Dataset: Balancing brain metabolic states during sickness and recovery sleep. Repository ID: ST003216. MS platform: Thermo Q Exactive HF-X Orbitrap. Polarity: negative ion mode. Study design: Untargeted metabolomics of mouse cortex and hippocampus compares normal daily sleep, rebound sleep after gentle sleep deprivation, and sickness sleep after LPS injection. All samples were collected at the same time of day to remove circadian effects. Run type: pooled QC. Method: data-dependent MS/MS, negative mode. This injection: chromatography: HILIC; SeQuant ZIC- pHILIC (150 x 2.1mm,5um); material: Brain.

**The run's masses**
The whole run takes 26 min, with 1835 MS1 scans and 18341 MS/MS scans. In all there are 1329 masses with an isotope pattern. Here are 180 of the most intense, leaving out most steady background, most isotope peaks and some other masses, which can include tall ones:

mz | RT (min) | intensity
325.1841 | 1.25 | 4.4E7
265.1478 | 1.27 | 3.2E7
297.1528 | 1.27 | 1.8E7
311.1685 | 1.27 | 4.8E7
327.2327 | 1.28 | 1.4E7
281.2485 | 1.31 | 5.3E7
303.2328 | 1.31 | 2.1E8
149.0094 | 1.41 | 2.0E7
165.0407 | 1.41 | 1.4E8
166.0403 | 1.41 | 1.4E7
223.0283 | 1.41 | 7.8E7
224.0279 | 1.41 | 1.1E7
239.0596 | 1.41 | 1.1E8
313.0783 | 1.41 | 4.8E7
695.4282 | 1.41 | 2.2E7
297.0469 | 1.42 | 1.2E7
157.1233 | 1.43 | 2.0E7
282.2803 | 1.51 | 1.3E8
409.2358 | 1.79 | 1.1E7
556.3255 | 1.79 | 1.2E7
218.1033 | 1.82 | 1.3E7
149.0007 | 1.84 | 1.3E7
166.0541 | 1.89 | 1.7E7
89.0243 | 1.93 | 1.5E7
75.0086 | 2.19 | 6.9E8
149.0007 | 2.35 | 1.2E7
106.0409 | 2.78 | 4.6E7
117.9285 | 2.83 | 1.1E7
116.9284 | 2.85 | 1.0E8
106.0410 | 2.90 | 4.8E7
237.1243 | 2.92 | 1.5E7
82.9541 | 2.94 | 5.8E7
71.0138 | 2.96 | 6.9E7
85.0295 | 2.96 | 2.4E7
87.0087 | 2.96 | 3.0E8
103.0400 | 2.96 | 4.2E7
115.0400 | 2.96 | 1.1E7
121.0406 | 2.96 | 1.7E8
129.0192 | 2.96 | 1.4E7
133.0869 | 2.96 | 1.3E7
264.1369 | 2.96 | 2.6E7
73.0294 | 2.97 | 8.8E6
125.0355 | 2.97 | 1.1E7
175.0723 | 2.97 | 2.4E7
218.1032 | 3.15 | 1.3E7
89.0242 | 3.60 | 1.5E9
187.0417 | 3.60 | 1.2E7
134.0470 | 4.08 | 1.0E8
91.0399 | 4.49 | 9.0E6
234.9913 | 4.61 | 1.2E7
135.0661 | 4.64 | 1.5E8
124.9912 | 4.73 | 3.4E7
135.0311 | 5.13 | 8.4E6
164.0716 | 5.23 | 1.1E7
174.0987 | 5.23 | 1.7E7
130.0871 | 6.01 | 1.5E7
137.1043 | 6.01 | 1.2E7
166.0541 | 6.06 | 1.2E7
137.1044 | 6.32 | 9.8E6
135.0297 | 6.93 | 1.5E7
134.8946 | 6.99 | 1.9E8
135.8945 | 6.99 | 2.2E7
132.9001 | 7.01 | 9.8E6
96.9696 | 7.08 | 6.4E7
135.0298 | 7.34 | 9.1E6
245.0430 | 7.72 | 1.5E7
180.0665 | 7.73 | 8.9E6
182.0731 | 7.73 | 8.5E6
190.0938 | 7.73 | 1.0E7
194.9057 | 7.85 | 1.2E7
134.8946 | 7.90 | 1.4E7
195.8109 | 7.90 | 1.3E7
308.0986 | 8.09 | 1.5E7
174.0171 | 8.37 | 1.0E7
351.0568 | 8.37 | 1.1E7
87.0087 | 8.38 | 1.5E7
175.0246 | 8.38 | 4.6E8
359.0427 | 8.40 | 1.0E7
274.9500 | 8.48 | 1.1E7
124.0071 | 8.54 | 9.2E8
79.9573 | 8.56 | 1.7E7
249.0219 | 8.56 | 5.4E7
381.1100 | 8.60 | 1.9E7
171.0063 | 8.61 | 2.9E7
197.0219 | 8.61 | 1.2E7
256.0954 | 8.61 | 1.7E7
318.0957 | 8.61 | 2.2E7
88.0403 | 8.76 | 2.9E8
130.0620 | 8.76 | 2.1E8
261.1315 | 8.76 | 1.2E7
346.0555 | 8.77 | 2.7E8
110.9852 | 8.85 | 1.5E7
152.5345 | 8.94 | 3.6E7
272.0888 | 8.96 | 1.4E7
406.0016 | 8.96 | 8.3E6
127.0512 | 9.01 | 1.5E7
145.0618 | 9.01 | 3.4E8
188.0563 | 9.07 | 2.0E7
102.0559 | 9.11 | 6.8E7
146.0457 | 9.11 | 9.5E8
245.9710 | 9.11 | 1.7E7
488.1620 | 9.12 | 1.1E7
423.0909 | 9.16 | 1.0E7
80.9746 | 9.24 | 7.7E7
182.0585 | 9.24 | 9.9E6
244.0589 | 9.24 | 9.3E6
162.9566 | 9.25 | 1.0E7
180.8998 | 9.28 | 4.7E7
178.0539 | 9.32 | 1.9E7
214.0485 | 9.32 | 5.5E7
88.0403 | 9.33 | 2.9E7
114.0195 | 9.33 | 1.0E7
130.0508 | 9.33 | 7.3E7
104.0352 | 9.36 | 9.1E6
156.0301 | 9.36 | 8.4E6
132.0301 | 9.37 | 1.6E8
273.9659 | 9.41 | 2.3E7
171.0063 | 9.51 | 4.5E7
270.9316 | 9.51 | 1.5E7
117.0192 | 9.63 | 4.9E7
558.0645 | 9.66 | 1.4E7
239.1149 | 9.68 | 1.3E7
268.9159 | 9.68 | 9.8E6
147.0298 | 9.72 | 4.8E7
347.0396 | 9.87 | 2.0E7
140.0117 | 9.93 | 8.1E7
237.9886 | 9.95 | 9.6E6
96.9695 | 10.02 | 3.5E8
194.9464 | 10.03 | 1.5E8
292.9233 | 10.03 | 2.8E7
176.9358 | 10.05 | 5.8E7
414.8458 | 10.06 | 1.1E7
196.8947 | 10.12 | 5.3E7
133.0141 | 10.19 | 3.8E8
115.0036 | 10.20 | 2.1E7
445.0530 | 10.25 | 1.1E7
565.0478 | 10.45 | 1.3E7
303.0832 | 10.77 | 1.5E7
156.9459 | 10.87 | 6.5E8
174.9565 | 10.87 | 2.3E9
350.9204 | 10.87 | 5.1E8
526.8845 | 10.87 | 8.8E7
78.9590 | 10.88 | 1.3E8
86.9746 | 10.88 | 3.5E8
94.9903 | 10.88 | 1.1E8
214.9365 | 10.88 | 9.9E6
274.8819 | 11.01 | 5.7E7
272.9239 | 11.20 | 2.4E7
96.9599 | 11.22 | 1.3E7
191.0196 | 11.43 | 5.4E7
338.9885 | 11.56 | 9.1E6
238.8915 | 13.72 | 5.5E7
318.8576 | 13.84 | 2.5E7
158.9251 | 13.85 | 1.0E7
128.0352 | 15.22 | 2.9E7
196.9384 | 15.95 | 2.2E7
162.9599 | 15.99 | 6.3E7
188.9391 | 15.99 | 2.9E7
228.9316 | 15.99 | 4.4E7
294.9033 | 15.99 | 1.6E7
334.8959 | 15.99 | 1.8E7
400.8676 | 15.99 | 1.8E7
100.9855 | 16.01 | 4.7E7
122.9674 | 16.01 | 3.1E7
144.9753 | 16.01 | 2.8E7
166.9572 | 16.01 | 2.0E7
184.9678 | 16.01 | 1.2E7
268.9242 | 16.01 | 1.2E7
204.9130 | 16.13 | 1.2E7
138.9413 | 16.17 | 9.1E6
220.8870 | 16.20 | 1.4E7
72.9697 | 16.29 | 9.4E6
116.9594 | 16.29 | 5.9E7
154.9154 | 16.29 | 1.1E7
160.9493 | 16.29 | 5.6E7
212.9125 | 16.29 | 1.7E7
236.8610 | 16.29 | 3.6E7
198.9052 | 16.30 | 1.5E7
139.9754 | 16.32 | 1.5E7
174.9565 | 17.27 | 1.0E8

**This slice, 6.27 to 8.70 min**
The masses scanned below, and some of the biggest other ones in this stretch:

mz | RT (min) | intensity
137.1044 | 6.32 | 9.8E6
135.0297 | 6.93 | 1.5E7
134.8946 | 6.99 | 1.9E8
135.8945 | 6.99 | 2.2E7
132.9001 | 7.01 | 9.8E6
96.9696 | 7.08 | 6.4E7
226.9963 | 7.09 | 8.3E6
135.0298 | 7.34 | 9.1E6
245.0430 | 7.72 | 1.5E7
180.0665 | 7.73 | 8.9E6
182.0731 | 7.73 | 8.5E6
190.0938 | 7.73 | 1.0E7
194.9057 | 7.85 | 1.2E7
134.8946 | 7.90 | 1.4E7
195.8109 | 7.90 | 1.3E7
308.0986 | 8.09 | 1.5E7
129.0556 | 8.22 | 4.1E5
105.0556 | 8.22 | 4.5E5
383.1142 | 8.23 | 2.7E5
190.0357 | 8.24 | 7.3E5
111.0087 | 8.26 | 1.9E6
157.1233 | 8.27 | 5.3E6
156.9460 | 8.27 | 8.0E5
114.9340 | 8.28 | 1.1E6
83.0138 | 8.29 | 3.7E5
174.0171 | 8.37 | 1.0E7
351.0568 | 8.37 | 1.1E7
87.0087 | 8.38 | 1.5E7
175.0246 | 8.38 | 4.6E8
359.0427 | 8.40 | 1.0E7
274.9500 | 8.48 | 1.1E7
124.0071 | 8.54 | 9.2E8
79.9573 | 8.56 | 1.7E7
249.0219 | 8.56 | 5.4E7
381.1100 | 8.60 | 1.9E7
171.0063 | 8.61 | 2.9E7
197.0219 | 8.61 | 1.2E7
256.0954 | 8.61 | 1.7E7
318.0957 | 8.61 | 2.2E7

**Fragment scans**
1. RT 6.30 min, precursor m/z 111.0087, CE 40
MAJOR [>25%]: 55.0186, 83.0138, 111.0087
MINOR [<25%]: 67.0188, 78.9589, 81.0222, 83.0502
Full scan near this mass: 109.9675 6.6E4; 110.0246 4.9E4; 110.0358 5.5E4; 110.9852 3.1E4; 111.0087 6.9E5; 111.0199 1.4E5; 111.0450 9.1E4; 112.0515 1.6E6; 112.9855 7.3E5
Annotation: Assigned ions: 83.0138 C4H3O2-, 67.0188 C4H3O-, 55.0186 C3H3O-. Composition C5H3O3-; not identified further. Possibly formed in the source.

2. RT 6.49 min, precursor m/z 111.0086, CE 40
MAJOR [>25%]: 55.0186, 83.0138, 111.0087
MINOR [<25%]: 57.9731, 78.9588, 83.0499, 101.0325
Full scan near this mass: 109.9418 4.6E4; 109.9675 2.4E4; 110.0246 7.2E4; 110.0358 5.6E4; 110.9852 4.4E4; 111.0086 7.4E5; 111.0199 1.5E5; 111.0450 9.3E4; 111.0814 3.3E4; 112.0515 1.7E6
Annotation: Composition C5H3O3-; not identified further. Possibly formed in the source.

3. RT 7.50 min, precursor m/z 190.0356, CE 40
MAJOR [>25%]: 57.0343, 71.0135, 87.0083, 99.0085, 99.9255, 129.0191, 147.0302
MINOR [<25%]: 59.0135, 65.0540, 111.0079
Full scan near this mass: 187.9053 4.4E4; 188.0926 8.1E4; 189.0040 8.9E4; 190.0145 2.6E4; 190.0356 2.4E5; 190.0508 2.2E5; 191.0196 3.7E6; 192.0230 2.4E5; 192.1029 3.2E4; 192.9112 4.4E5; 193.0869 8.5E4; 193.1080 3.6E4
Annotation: Assigned product ions: 147.0302 C5H7O5-, 129.0191 C5H5O4-, 99.0085 C4H3O3-, 87.0083 C3H3O3-, 71.0135 C3H3O2-, 57.0343 C3H5O-. Composition C6H8NO6-; not identified further.

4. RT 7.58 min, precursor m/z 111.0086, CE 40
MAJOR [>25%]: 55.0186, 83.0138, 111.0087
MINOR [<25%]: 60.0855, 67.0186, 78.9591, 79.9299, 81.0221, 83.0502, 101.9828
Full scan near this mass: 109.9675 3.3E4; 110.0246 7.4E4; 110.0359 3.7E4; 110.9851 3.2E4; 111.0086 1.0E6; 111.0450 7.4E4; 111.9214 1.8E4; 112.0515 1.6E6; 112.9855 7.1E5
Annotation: Fragments: 83.0138 C4H3O2-, 67.0186 C4H3O-, 55.0186 C3H3O-. Likely formula C5H4O3 ([M-H]-, ion C5H3O3-).

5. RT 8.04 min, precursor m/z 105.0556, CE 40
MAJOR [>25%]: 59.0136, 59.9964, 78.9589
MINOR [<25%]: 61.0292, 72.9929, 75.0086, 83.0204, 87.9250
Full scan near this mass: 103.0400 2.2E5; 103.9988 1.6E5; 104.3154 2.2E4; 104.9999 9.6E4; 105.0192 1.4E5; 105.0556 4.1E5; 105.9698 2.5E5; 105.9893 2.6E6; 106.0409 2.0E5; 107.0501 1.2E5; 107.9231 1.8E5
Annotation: Losses from the precursor: C2H6O to 59.0136. Ion formula probably C4H9O3-. Another ion of the same compound would help confirm this. Much of the strong signal is not assigned to this ion.

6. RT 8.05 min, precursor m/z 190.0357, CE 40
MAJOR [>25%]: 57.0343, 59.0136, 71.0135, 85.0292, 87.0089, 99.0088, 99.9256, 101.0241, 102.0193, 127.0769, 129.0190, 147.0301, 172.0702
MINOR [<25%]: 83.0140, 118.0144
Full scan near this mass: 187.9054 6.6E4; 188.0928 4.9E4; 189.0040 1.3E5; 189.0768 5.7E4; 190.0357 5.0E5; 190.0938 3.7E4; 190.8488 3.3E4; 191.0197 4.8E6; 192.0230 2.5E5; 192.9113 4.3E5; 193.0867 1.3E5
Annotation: Assigned ions: 129.0190 C5H5O4-, 87.0089 C3H3O3-. Composition C6H8NO6-; not identified further.

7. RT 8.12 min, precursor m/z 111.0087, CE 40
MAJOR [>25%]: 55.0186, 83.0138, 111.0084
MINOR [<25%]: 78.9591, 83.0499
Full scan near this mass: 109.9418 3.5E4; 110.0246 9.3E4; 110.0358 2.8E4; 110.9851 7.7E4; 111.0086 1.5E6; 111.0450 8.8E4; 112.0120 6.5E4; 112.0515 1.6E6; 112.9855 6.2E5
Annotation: Likely formula C5H4O3 ([M-H]-, ion C5H3O3-).

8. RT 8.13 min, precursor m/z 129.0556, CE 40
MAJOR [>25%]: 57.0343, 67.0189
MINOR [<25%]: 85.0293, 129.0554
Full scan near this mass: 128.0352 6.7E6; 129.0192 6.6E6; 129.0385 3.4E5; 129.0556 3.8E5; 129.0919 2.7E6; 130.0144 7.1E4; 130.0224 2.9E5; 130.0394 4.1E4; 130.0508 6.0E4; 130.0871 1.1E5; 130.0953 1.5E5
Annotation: Assigned product ions: 85.0293 C4H5O2-, 67.0189 C4H3O-, 57.0343 C3H5O-. Composition C6H9O3-; not identified further.

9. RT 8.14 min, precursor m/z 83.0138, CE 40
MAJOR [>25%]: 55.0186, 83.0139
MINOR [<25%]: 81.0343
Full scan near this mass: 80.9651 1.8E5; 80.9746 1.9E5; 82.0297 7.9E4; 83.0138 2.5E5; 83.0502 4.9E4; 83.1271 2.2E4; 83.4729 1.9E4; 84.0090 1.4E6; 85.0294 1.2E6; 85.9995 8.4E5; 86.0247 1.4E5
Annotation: Likely formula C4H4O2 ([M-H]-, ion C4H3O2-).

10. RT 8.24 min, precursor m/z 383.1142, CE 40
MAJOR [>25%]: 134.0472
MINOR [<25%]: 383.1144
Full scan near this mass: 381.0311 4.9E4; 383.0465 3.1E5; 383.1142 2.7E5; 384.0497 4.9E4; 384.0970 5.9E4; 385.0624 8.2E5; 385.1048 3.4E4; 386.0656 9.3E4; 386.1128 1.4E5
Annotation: Likely S-adenosylhomocysteine, Nc1ncnc2c1ncn2C1OC(CSCCC(N)C(=O)O)C(O)C1O or a close isomer (C14H20N6O5S, [M-H]-). Likely class: 5'-deoxyribonucleosides. The spectrum may be mixed.
Ranked candidates for C14H20N6O5S [M-H]-:
S-adenosylhomocysteine, Nc1ncnc2c1ncn2C1OC(CSCCC(N)C(=O)O)C(O)C1O: 0.49
Nc1ncnc2c1ncn2C1OC(C(S)CCC(N)C(=O)O)C(O)C1O: 0.05
Nc1ncnc2c1ncn2C1OC(CSCCC(N)OC=O)C(O)C1O: 0.03
N=CC(CCSCC1OC(n2cnc3c(N)ncnc32)C(O)C1O)OO: 0.03
not listed: 0.40

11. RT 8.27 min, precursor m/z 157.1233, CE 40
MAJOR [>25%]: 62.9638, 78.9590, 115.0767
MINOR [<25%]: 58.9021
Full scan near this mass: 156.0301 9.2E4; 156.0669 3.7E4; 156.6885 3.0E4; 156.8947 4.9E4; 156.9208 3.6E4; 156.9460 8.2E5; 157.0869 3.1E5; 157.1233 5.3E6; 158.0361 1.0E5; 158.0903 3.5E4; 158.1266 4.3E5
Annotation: Losses from the precursor: C3H6 to 115.0767. Likely formula C9H18O2 ([M-H]-, ion C9H17O2-). Much of the strong signal is not assigned to this ion.

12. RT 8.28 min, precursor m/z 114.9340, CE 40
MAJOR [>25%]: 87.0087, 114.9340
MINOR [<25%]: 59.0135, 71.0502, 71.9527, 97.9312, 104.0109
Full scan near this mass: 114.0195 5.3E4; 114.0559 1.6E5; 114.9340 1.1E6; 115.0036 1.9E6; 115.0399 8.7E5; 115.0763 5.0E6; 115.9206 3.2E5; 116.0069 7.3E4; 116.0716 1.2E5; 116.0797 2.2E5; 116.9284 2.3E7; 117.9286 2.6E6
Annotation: No confident formula. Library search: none. The spectrum may be mixed.

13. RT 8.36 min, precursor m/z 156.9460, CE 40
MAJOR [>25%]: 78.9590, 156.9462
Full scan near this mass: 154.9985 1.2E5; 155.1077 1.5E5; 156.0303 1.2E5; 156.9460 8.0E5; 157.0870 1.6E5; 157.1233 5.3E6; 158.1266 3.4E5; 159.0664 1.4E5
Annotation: Reads as inorganic or metal-containing ion. The spectrum may be mixed.

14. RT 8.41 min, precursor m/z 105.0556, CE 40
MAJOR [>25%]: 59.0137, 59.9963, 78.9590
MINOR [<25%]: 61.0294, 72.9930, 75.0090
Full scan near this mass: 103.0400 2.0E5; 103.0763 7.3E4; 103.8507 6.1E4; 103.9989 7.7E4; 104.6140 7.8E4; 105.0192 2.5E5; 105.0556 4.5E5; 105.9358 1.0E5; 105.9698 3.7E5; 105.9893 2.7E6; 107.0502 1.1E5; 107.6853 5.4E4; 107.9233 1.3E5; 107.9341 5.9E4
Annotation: Losses from the precursor: C2H6O to 59.0137. Peaks explained: 75.0090 C2H3O3-, 61.0294 C2H5O2-, 59.0137 C2H3O2-. Composition C4H9O3-; not identified further. Much of the strong signal is not assigned to this ion.

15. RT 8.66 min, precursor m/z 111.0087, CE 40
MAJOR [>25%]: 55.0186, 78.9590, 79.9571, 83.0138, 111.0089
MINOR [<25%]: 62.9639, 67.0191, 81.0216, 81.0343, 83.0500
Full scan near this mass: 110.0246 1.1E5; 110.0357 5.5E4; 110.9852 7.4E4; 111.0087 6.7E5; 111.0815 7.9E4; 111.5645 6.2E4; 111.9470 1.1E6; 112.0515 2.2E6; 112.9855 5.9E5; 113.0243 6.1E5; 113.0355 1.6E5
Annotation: Losses from the precursor: CO to 83.0138. Likely formula C5H4O3 ([M-H]-, ion C5H3O3-). This scan alone may not settle the call.
Ranked candidates for C5H4O3 [M-H]-:
2-hydroxyfuran-3-carbaldehyde, O=Cc1ccoc1O: 0.11
4-hydroxyfuran-2-carbaldehyde, O=Cc1cc(O)co1: 0.10
3-hydroxy-2H-pyran-2-one, O=c1occcc1O: 0.08
3-hydroxyfuran-2-carbaldehyde, O=Cc1occc1O: 0.06
5-hydroxycyclopent-3-ene-1,2-dione, O=C1C=CC(O)C1=O (in silico): 0.04
not listed: 0.61

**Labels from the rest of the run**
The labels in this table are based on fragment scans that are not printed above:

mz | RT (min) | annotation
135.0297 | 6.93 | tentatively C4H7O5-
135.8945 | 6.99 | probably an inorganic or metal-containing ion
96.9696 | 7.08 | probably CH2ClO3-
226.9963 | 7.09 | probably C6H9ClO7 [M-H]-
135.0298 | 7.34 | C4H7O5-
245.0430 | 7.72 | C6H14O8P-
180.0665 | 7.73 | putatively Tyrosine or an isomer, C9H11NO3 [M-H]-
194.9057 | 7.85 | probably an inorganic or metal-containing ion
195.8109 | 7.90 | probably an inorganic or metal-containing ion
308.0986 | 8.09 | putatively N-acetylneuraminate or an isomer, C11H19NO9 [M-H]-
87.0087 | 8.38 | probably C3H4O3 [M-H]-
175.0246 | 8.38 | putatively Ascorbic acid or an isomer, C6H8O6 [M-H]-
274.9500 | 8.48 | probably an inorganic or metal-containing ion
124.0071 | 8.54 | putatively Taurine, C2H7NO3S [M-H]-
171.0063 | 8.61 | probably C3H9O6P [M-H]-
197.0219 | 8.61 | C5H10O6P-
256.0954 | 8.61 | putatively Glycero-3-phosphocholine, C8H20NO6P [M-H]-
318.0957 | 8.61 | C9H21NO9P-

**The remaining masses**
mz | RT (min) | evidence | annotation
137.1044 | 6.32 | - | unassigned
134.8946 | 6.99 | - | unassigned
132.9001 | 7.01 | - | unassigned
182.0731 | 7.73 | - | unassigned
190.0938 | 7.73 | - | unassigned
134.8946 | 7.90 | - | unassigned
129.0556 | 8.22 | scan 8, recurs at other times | C6H9O3- (perhaps background, or a peak's tail)
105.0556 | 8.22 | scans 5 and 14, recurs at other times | tentatively C4H9O3- (the spectrum may be mixed) (perhaps background, or a peak's tail)
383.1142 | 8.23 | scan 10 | likely S-adenosylhomocysteine or an isomer, C14H20N6O5S [M-H]- (the spectrum may be mixed)
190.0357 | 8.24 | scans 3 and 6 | C6H8NO6-
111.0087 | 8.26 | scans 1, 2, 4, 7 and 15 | probably C5H4O3 [M-H]-
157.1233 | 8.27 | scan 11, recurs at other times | probably C9H18O2 [M-H]- (the spectrum may be mixed) (perhaps background, or a peak's tail)
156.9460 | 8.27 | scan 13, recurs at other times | probably an inorganic or metal-containing ion (perhaps background, or a peak's tail)
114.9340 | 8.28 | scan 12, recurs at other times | unassigned (perhaps background, or a peak's tail)
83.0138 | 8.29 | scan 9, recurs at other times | probably C4H4O2 [M-H]- (perhaps background, or a peak's tail)
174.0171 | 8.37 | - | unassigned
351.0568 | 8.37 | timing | probably [2M-H]- of the molecule that gives 175.0246 (putatively Ascorbic acid or an isomer)
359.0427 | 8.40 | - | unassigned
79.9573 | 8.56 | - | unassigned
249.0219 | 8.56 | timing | probably [2M-H]- of the molecule that gives 124.0071 (putatively Taurine)
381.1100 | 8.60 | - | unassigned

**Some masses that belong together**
- At 8.38 min, 2 masses probably come from one molecule, putatively Ascorbic acid or an isomer (C6H8O6): 175.0246 [M-H]- and 351.0568 [2M-H]-.
- At 8.54 min, 2 masses probably come from one molecule, putatively Taurine (C2H7NO3S): 124.0071 [M-H]- and 249.0219 [2M-H]-.